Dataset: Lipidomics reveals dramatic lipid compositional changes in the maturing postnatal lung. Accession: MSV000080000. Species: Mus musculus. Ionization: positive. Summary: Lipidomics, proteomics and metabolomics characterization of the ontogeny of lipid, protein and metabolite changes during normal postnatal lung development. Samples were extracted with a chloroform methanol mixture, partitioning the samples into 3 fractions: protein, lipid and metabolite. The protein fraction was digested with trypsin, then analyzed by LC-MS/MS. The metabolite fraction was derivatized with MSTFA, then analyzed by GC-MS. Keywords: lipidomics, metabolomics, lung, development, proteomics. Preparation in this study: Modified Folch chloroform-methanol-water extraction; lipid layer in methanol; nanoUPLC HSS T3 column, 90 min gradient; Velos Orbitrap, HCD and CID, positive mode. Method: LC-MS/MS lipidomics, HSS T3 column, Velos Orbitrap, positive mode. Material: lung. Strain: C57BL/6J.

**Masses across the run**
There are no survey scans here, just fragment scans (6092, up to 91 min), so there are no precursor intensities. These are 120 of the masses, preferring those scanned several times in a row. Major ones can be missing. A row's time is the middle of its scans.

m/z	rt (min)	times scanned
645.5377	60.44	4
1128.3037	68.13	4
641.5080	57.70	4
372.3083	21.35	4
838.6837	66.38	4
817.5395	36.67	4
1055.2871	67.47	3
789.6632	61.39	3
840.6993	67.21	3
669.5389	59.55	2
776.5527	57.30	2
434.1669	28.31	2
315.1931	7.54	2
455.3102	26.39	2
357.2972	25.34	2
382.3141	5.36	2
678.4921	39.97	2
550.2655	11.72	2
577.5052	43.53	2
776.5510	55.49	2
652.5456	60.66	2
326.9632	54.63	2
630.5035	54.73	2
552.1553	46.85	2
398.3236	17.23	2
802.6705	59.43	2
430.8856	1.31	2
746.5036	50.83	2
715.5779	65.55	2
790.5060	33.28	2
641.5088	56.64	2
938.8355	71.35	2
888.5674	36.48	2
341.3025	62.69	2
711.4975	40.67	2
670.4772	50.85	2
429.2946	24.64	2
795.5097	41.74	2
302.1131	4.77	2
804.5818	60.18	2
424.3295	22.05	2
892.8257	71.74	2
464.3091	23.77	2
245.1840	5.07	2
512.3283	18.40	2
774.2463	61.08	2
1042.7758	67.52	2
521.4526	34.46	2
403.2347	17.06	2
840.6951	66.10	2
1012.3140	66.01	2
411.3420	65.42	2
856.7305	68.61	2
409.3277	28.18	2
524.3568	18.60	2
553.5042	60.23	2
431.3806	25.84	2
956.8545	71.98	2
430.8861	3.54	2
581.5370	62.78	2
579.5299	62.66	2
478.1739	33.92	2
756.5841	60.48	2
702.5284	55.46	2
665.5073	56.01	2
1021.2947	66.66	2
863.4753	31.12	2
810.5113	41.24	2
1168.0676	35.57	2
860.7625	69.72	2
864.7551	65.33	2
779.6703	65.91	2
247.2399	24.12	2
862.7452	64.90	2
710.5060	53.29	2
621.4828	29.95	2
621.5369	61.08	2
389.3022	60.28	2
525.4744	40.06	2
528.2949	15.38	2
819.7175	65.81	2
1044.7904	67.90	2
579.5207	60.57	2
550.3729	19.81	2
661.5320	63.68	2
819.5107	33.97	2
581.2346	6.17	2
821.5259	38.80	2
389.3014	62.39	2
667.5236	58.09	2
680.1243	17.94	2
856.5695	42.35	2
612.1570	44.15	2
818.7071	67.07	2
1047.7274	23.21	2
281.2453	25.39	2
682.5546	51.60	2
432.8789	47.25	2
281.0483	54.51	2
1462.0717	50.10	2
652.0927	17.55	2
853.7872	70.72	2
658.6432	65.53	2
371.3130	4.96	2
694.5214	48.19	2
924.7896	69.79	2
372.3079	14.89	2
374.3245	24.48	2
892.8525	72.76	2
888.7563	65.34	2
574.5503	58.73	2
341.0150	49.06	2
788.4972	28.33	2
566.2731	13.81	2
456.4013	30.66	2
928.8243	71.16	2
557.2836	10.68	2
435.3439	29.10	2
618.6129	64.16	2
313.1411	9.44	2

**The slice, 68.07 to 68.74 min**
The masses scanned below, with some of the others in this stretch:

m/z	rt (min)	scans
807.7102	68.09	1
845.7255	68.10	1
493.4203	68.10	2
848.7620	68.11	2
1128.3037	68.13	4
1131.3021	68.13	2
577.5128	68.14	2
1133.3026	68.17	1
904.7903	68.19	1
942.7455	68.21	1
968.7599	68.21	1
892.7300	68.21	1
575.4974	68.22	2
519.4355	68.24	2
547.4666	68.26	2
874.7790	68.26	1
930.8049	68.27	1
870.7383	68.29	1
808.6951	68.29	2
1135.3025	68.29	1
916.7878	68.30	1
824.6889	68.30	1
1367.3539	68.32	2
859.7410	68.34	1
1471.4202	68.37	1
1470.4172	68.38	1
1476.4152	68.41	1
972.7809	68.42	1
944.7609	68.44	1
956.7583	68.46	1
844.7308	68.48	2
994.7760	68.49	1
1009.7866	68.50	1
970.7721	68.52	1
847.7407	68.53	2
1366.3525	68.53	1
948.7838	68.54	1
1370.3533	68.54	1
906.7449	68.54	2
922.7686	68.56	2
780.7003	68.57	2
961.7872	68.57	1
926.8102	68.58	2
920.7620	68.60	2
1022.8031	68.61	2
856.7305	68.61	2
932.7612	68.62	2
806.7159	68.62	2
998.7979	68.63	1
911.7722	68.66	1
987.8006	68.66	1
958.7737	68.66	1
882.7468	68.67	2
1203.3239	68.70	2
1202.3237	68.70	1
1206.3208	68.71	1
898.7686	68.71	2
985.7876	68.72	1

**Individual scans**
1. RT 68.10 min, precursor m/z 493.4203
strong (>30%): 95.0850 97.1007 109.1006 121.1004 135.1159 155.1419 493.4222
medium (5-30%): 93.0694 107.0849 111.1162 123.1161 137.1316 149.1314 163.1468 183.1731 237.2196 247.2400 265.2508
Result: Ion formula C31H57O4+; adduct and structure open. Estimated probability 0.98. Likely class: Glycerolipids.
Peak formulas, by exact mass:
- 93.0694 C7H9+
- 95.0850 C7H11+
- 97.1007 C7H13+
- 107.0849 C8H11+
- 109.1006 C8H13+
- 111.1162 C8H15+
- 121.1004 C9H13+
- 123.1161 C9H15+
- 135.1159 C10H15+
- 137.1316 C10H17+
- 149.1314 C11H17+
- 155.1419 C10H19O+
- 163.1468 C12H19+
- 183.1731 C12H23O+
- 237.2196 C16H29O+
- 247.2400 C18H31+
- 265.2508 C18H33O+
- 493.4222 C31H57O4+ (precursor)

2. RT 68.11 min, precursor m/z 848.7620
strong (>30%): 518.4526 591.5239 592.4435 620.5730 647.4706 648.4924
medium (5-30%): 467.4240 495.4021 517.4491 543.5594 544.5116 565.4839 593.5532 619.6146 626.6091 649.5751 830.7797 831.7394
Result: Tentative composition C53H102NO6+.

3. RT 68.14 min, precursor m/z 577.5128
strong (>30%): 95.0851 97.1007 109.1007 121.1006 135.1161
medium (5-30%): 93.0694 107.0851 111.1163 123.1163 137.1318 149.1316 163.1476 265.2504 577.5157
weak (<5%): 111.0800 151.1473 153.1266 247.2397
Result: C37H69O4+; most likely C37H70O5 as [M+H-H2O]+. No structure assigned. Estimated probability 0.94. Likely class: Glycerolipids.
Peak formulas, by exact mass:
- 93.0694 C7H9+
- 95.0851 C7H11+
- 97.1007 C7H13+
- 107.0851 C8H11+
- 109.1007 C8H13+
- 111.1163 C8H15+
- 121.1006 C9H13+
- 123.1163 C9H15+
- 135.1161 C10H15+
- 137.1318 C10H17+
- 149.1316 C11H17+
- 151.1473 C11H19+
- 153.1266 C10H17O+
- 163.1476 C12H19+
- 247.2397 C18H31+
- 265.2504 C18H33O+
- 577.5157 C37H69O4+ (precursor)

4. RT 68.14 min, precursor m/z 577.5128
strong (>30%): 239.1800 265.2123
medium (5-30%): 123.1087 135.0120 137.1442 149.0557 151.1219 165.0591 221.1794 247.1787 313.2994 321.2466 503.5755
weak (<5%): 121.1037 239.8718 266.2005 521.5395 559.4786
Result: Ion formula C37H69O4+; adduct and structure open. This scan alone may not settle the call.

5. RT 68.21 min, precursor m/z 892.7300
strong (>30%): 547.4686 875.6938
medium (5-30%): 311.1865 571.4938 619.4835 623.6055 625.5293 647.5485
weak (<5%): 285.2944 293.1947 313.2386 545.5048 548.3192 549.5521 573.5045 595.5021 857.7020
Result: C57H98NO6+; most likely C57H94O6 as [M+NH4]+. No structure assigned. Estimated probability 1.00. Likely class: Glycerolipids.
Peak formulas, by exact mass:
- 293.1947 C14H29O6+
- 547.4686 C35H63O4+
- 571.4938 C37H65NO3+•

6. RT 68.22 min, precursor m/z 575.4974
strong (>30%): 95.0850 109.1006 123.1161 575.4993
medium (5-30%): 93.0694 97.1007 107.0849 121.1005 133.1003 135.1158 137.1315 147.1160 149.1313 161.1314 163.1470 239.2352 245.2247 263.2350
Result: C37H67O4+; most likely C37H68O5 as [M+H-H2O]+. No structure assigned. Estimated probability 0.95. Likely class: Glycerolipids.
Peak formulas, by exact mass:
- 93.0694 C7H9+
- 95.0850 C7H11+
- 97.1007 C7H13+
- 107.0849 C8H11+
- 109.1006 C8H13+
- 121.1005 C9H13+
- 123.1161 C9H15+
- 133.1003 C10H13+
- 135.1158 C10H15+
- 137.1315 C10H17+
- 147.1160 C11H15+
- 149.1313 C11H17+
- 161.1314 C12H17+
- 163.1470 C12H19+
- 239.2352 C16H31O+
- 245.2247 C18H29+
- 263.2350 C18H31O+
- 575.4993 C37H67O4+ (precursor)

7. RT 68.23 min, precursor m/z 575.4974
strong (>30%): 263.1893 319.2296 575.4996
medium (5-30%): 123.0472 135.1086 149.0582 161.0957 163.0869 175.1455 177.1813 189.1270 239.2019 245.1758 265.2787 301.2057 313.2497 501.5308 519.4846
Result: Ion formula C37H67O4+; adduct and structure open. This scan alone may not settle the call.

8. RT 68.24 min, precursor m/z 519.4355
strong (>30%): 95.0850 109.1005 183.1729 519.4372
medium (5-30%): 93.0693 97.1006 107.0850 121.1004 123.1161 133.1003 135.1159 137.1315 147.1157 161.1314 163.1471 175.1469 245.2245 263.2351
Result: Ion formula C33H59O4+; adduct and structure open. Estimated probability 0.94. Likely class: Glycerolipids.
Peak formulas, by exact mass:
- 93.0693 C7H9+
- 95.0850 C7H11+
- 97.1006 C7H13+
- 107.0850 C8H11+
- 109.1005 C8H13+
- 121.1004 C9H13+
- 123.1161 C9H15+
- 133.1003 C10H13+
- 135.1159 C10H15+
- 137.1315 C10H17+
- 147.1157 C11H15+
- 161.1314 C12H17+
- 163.1471 C12H19+
- 175.1469 C13H19+
- 183.1729 C12H23O+
- 245.2245 C18H29+
- 263.2351 C18H31O+
- 519.4372 C33H59O4+ (precursor)

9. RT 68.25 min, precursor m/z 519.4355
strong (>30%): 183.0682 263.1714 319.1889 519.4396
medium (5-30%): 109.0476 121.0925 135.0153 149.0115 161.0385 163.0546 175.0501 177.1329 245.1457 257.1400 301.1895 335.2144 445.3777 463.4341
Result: Ion formula C33H59O4+; adduct and structure open. This scan alone may not settle the call. Much of the strong signal is not assigned to this ion.

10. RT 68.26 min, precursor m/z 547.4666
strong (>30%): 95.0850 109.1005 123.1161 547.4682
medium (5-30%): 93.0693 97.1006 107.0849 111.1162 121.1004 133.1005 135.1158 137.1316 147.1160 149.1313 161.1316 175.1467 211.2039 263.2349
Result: Ion formula C35H63O4+; adduct and structure open. Estimated probability 0.97. Likely class: Glycerolipids.
Peak formulas, by exact mass:
- 93.0693 C7H9+
- 95.0850 C7H11+
- 97.1006 C7H13+
- 107.0849 C8H11+
- 109.1005 C8H13+
- 111.1162 C8H15+
- 121.1004 C9H13+
- 123.1161 C9H15+
- 133.1005 C10H13+
- 135.1158 C10H15+
- 137.1316 C10H17+
- 147.1160 C11H15+
- 149.1313 C11H17+
- 161.1316 C12H17+
- 175.1467 C13H19+
- 211.2039 C14H27O+
- 263.2349 C18H31O+
- 547.4682 C35H63O4+ (precursor)

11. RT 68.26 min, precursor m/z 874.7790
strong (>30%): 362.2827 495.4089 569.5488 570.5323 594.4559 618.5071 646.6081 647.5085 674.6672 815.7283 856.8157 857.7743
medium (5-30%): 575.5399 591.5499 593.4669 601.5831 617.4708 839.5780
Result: Tentative composition C55H104NO6+.

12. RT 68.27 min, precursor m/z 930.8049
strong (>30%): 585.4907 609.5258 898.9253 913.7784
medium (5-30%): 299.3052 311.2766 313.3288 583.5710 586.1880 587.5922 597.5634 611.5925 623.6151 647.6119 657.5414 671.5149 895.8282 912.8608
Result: Tentative composition C58H108NO7+. Estimated probability 0.56.
Peak formulas, by exact mass:
- 611.5925 C39H79O4+
- 657.5414 C42H73O5+
- 913.7784 C58H105O7+ (NH3 lost)

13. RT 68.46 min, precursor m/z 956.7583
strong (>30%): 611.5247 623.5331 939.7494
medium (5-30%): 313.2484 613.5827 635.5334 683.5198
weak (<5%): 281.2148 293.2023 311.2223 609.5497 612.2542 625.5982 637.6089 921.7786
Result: Tentative composition C62H102NO6+. This scan alone may not settle the call. Estimated probability 0.64.
Peak formulas, by exact mass:
- 611.5247 C40H69NO3+•
- 635.5334 C43H71O3+
- 683.5198 C43H71O6+

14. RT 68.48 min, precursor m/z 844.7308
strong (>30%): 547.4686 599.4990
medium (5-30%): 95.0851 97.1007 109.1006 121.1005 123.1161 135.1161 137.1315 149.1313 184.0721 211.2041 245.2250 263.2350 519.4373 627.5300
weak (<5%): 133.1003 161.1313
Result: [M+NH4]+ of TG 50:4, C53H94O6 (rule-based lipid annotation).
Peak formulas, by exact mass:
- 95.0851 C7H11+
- 97.1007 C7H13+
- 109.1006 C8H13+
- 121.1005 C9H13+
- 123.1161 C9H15+
- 133.1003 C10H13+
- 135.1161 C10H15+
- 137.1315 C10H17+
- 149.1313 C11H17+
- 161.1313 C12H17+
- 211.2041 C14H27O+
- 245.2250 C18H29+
- 263.2350 C18H31O+
- 519.4373 C33H59O4+
- 547.4686 C35H63O4+
- 599.4990 C39H67O4+
- 627.5300 C41H71O4+

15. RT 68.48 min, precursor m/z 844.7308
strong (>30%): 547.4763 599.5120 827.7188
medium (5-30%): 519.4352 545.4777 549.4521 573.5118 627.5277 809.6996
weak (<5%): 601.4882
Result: Tentative composition C53H98NO6+. This scan alone may not settle the call.

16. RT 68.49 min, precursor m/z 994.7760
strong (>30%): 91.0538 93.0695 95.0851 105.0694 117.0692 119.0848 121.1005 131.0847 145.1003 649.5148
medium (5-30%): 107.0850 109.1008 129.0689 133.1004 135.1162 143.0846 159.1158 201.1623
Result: Lipid: TG 62:13 (C65H100O6, [M+NH4]+).
Peak formulas, by exact mass:
- 91.0538 C7H7+
- 93.0695 C7H9+
- 95.0851 C7H11+
- 105.0694 C8H9+
- 107.0850 C8H11+
- 109.1008 C8H13+
- 117.0692 C9H9+
- 119.0848 C9H11+
- 121.1005 C9H13+
- 129.0689 C10H9+
- 131.0847 C10H11+
- 133.1004 C10H13+
- 135.1162 C10H15+
- 143.0846 C11H11+
- 145.1003 C11H13+
- 159.1158 C12H15+
- 201.1623 C15H21+
- 649.5148 C43H69O4+

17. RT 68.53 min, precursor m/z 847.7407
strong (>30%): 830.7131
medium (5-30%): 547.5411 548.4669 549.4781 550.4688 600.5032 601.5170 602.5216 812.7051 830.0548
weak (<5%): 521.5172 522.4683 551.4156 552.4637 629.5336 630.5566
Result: Tentative composition C52H99N2O6+. This ion alone may not settle the call.

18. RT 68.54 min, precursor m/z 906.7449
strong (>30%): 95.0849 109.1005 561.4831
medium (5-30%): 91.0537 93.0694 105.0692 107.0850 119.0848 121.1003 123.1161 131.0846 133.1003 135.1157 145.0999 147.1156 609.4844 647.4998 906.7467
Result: Lipid: TG 55:8 (C58H96O6, [M+NH4]+).
Peak formulas, by exact mass:
- 91.0537 C7H7+
- 93.0694 C7H9+
- 95.0849 C7H11+
- 105.0692 C8H9+
- 107.0850 C8H11+
- 109.1005 C8H13+
- 119.0848 C9H11+
- 121.1003 C9H13+
- 123.1161 C9H15+
- 131.0846 C10H11+
- 133.1003 C10H13+
- 135.1157 C10H15+
- 145.0999 C11H13+
- 147.1156 C11H15+
- 561.4831 C36H65O4+
- 609.4844 C40H65O4+
- 647.4998 C43H67O4+
- 906.7467 C58H100NO6+ (precursor)

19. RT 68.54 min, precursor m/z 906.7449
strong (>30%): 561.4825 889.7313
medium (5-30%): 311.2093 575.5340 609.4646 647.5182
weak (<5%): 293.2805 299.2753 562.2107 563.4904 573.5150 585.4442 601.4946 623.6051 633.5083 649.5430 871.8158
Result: Tentative composition C58H100NO6+.
Peak formulas, by exact mass:
- 561.4825 C36H65O4+
- 575.5340 C38H71O3+
- 647.5182 C40H71O6+

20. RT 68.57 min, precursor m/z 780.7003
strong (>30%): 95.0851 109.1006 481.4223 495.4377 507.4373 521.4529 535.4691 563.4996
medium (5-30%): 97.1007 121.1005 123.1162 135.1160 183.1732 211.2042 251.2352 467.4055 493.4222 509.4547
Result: Lipid: TG 45:1 (C48H90O6, [M+NH4]+). Sum composition; the individual chains are not resolved.
Peak formulas, by exact mass:
- 95.0851 C7H11+
- 97.1007 C7H13+
- 109.1006 C8H13+
- 121.1005 C9H13+
- 123.1162 C9H15+
- 135.1160 C10H15+
- 183.1732 C12H23O+
- 211.2042 C14H27O+
- 251.2352 C17H31O+
- 467.4055 C29H55O4+
- 481.4223 C30H57O4+
- 493.4222 C31H57O4+
- 495.4377 C31H59O4+
- 507.4373 C32H59O4+
- 509.4547 C32H61O4+
- 521.4529 C33H61O4+
- 535.4691 C34H63O4+
- 563.4996 C36H67O4+

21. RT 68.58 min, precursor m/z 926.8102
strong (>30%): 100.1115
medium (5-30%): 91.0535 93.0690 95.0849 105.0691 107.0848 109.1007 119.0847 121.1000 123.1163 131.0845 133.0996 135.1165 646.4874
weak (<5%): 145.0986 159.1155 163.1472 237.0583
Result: Ion formula C59H108NO6+; adduct and structure open. Estimated probability 0.97. Likely class: Glycerolipids.
Peak formulas, by exact mass:
- 91.0535 C7H7+
- 93.0690 C7H9+
- 95.0849 C7H11+
- 105.0691 C8H9+
- 107.0848 C8H11+
- 109.1007 C8H13+
- 119.0847 C9H11+
- 121.1000 C9H13+
- 123.1163 C9H15+
- 131.0845 C10H11+
- 133.0996 C10H13+
- 135.1165 C10H15+
- 159.1155 C12H15+
- 163.1472 C12H19+

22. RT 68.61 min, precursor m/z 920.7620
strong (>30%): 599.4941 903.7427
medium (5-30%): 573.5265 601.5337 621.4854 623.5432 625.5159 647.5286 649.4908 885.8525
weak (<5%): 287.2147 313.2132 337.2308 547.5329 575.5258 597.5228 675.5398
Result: Ion formula C59H102NO6+; adduct and structure open. Estimated probability 0.99. Likely class: Glycerolipids.
Peak formulas, by exact mass:
- 597.5228 C40H69O3+
- 601.5337 C43H69O+
- 621.4854 C41H65O4+
- 625.5159 C41H69O4+
- 903.7427 C59H99O6+ (NH3 lost)

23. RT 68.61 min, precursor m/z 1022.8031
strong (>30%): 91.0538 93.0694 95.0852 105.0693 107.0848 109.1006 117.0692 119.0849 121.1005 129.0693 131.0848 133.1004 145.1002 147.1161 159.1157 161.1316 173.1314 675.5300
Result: Tentative composition C67H108NO6+.
Peak formulas, by exact mass:
- 91.0538 C7H7+
- 93.0694 C7H9+
- 95.0852 C7H11+
- 105.0693 C8H9+
- 107.0848 C8H11+
- 109.1006 C8H13+
- 117.0692 C9H9+
- 119.0849 C9H11+
- 121.1005 C9H13+
- 129.0693 C10H9+
- 131.0848 C10H11+
- 133.1004 C10H13+
- 145.1002 C11H13+
- 147.1161 C11H15+
- 159.1157 C12H15+
- 161.1316 C12H17+
- 173.1314 C13H17+
- 675.5300 C45H71O4+

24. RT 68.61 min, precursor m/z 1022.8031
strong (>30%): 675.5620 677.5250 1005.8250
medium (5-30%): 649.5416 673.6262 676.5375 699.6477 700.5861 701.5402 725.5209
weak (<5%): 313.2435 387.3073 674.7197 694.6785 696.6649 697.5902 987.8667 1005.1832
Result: Ion formula C67H108NO6+; adduct and structure open. This scan alone may not settle the call.

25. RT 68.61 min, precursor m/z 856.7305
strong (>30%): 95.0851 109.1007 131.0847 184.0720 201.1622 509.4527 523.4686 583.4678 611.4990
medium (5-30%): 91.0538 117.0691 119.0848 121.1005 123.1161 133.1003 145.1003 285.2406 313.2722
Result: Lipid: TG 51:5 (C54H94O6, [M+NH4]+).
Peak formulas, by exact mass:
- 91.0538 C7H7+
- 95.0851 C7H11+
- 109.1007 C8H13+
- 117.0691 C9H9+
- 119.0848 C9H11+
- 121.1005 C9H13+
- 123.1161 C9H15+
- 131.0847 C10H11+
- 133.1003 C10H13+
- 145.1003 C11H13+
- 201.1622 C15H21+
- 285.2406 C17H33O3+
- 313.2722 C19H37O3+
- 509.4527 C32H61O4+
- 523.4686 C33H63O4+
- 583.4678 C38H63O4+
- 611.4990 C40H67O4+

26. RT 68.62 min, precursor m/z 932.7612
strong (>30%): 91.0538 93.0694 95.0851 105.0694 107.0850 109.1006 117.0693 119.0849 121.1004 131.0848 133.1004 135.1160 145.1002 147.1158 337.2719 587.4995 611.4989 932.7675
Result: Lipid: TG 57:9 (C60H98O6, [M+NH4]+).
Peak formulas, by exact mass:
- 91.0538 C7H7+
- 93.0694 C7H9+
- 95.0851 C7H11+
- 105.0694 C8H9+
- 107.0850 C8H11+
- 109.1006 C8H13+
- 117.0693 C9H9+
- 119.0849 C9H11+
- 121.1004 C9H13+
- 131.0848 C10H11+
- 133.1004 C10H13+
- 135.1160 C10H15+
- 145.1002 C11H13+
- 147.1158 C11H15+
- 337.2719 C21H37O3+
- 587.4995 C38H67O4+
- 611.4989 C40H67O4+
- 932.7675 C60H102NO6+ (precursor)

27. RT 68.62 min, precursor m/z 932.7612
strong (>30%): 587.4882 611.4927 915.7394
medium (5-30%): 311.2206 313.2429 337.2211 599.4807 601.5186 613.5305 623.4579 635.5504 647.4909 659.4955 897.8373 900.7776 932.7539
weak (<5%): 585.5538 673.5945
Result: Tentative composition C60H102NO6+. Estimated probability 0.86. Likely class: Glycerolipids.
Peak formulas, by exact mass:
- 311.2206 C18H31O4+
- 587.4882 C37H65NO4+•
- 599.4807 C42H63O2+
- 613.5305 C44H69O+
- 915.7394 C60H99O6+ (NH3 lost)
- 932.7539 C60H102NO6+ (precursor)

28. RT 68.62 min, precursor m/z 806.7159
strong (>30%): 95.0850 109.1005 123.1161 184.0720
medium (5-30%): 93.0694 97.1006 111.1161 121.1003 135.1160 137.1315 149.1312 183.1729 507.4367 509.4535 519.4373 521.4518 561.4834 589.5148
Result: Level 3: TG 47:2 | C50H92O6 | [M+NH4]+. Sum composition; the individual chains are not resolved.
Peak formulas, by exact mass:
- 93.0694 C7H9+
- 95.0850 C7H11+
- 97.1006 C7H13+
- 109.1005 C8H13+
- 111.1161 C8H15+
- 121.1003 C9H13+
- 123.1161 C9H15+
- 135.1160 C10H15+
- 137.1315 C10H17+
- 149.1312 C11H17+
- 183.1729 C12H23O+
- 507.4367 C32H59O4+
- 509.4535 C32H61O4+
- 519.4373 C33H59O4+
- 521.4518 C33H61O4+
- 561.4834 C36H65O4+
- 589.5148 C38H69O4+

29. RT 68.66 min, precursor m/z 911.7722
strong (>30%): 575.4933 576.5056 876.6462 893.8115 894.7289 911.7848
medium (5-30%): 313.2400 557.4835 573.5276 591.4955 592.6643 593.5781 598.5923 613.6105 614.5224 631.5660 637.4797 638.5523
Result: Tentative composition C57H103N2O6+. This ion alone may not settle the call.

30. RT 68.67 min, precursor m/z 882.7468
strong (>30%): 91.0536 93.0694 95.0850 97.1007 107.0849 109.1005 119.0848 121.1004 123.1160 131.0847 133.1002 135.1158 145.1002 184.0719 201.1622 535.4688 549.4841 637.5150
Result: triacylglycerol; TG 53:6; C56H96O6; [M+NH4]+. Only the total of carbons and double bonds is known.
Peak formulas, by exact mass:
- 91.0536 C7H7+
- 93.0694 C7H9+
- 95.0850 C7H11+
- 97.1007 C7H13+
- 107.0849 C8H11+
- 109.1005 C8H13+
- 119.0848 C9H11+
- 121.1004 C9H13+
- 123.1160 C9H15+
- 131.0847 C10H11+
- 133.1002 C10H13+
- 135.1158 C10H15+
- 145.1002 C11H13+
- 201.1622 C15H21+
- 535.4688 C34H63O4+
- 549.4841 C35H65O4+
- 637.5150 C42H69O4+

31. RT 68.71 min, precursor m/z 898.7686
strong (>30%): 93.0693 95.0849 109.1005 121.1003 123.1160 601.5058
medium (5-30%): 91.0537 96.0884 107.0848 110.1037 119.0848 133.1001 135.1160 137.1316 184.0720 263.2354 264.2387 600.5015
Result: Ion formula C57H102NO6+; adduct and structure open. Estimated probability 0.90. Likely class: Glycerolipids. The selected precursor is its M+2 isotope peak.

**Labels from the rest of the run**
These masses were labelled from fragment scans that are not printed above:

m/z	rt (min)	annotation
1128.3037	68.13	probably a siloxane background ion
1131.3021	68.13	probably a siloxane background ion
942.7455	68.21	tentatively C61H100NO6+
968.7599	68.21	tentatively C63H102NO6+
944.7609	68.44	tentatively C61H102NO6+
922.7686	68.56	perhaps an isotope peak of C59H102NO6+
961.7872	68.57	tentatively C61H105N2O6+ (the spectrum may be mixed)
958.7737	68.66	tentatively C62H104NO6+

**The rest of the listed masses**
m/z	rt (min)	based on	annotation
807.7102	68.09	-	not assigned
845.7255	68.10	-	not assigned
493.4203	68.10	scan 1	C31H57O4+
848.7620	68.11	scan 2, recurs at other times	tentatively C53H102NO6+ (perhaps background, or a peak's tail)
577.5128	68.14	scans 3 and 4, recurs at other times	probably C37H70O5 [M+H-H2O]+ (perhaps background, or a peak's tail)
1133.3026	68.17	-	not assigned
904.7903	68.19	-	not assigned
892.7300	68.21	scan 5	probably C57H94O6 [M+NH4]+
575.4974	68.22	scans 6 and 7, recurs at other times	probably C37H68O5 [M+H-H2O]+ (perhaps background, or a peak's tail)
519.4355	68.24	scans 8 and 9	C33H59O4+
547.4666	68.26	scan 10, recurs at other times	C35H63O4+ (perhaps background, or a peak's tail)
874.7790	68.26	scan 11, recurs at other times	tentatively C55H104NO6+ (perhaps background, or a peak's tail)
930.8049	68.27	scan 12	tentatively C58H108NO7+
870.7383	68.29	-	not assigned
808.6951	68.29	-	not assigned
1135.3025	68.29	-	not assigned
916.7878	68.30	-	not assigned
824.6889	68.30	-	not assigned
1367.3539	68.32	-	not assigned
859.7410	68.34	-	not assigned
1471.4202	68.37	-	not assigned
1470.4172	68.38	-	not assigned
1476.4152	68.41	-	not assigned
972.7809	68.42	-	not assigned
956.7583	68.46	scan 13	tentatively C62H102NO6+
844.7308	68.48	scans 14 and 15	TG 50:4, C53H94O6 [M+NH4]+
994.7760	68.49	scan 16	TG 62:13, C65H100O6 [M+NH4]+
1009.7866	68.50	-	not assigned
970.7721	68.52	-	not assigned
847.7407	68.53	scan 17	tentatively C52H99N2O6+
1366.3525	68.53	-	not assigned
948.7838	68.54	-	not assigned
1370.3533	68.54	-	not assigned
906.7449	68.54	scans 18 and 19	TG 55:8, C58H96O6 [M+NH4]+
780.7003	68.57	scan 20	TG 45:1, C48H90O6 [M+NH4]+
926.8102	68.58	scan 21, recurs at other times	C59H108NO6+ (perhaps background, or a peak's tail)
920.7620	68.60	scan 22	C59H102NO6+
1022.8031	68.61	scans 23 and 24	tentatively C67H108NO6+
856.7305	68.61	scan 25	TG 51:5, C54H94O6 [M+NH4]+
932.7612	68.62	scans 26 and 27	TG 57:9, C60H98O6 [M+NH4]+
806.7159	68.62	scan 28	TG 47:2, C50H92O6 [M+NH4]+
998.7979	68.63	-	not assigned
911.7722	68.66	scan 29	tentatively C57H103N2O6+
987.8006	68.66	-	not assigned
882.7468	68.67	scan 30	TG 53:6, C56H96O6 [M+NH4]+
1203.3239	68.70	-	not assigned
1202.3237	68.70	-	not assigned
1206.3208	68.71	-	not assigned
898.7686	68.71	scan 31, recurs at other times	perhaps an isotope peak of C57H102NO6+ (perhaps background, or a peak's tail)
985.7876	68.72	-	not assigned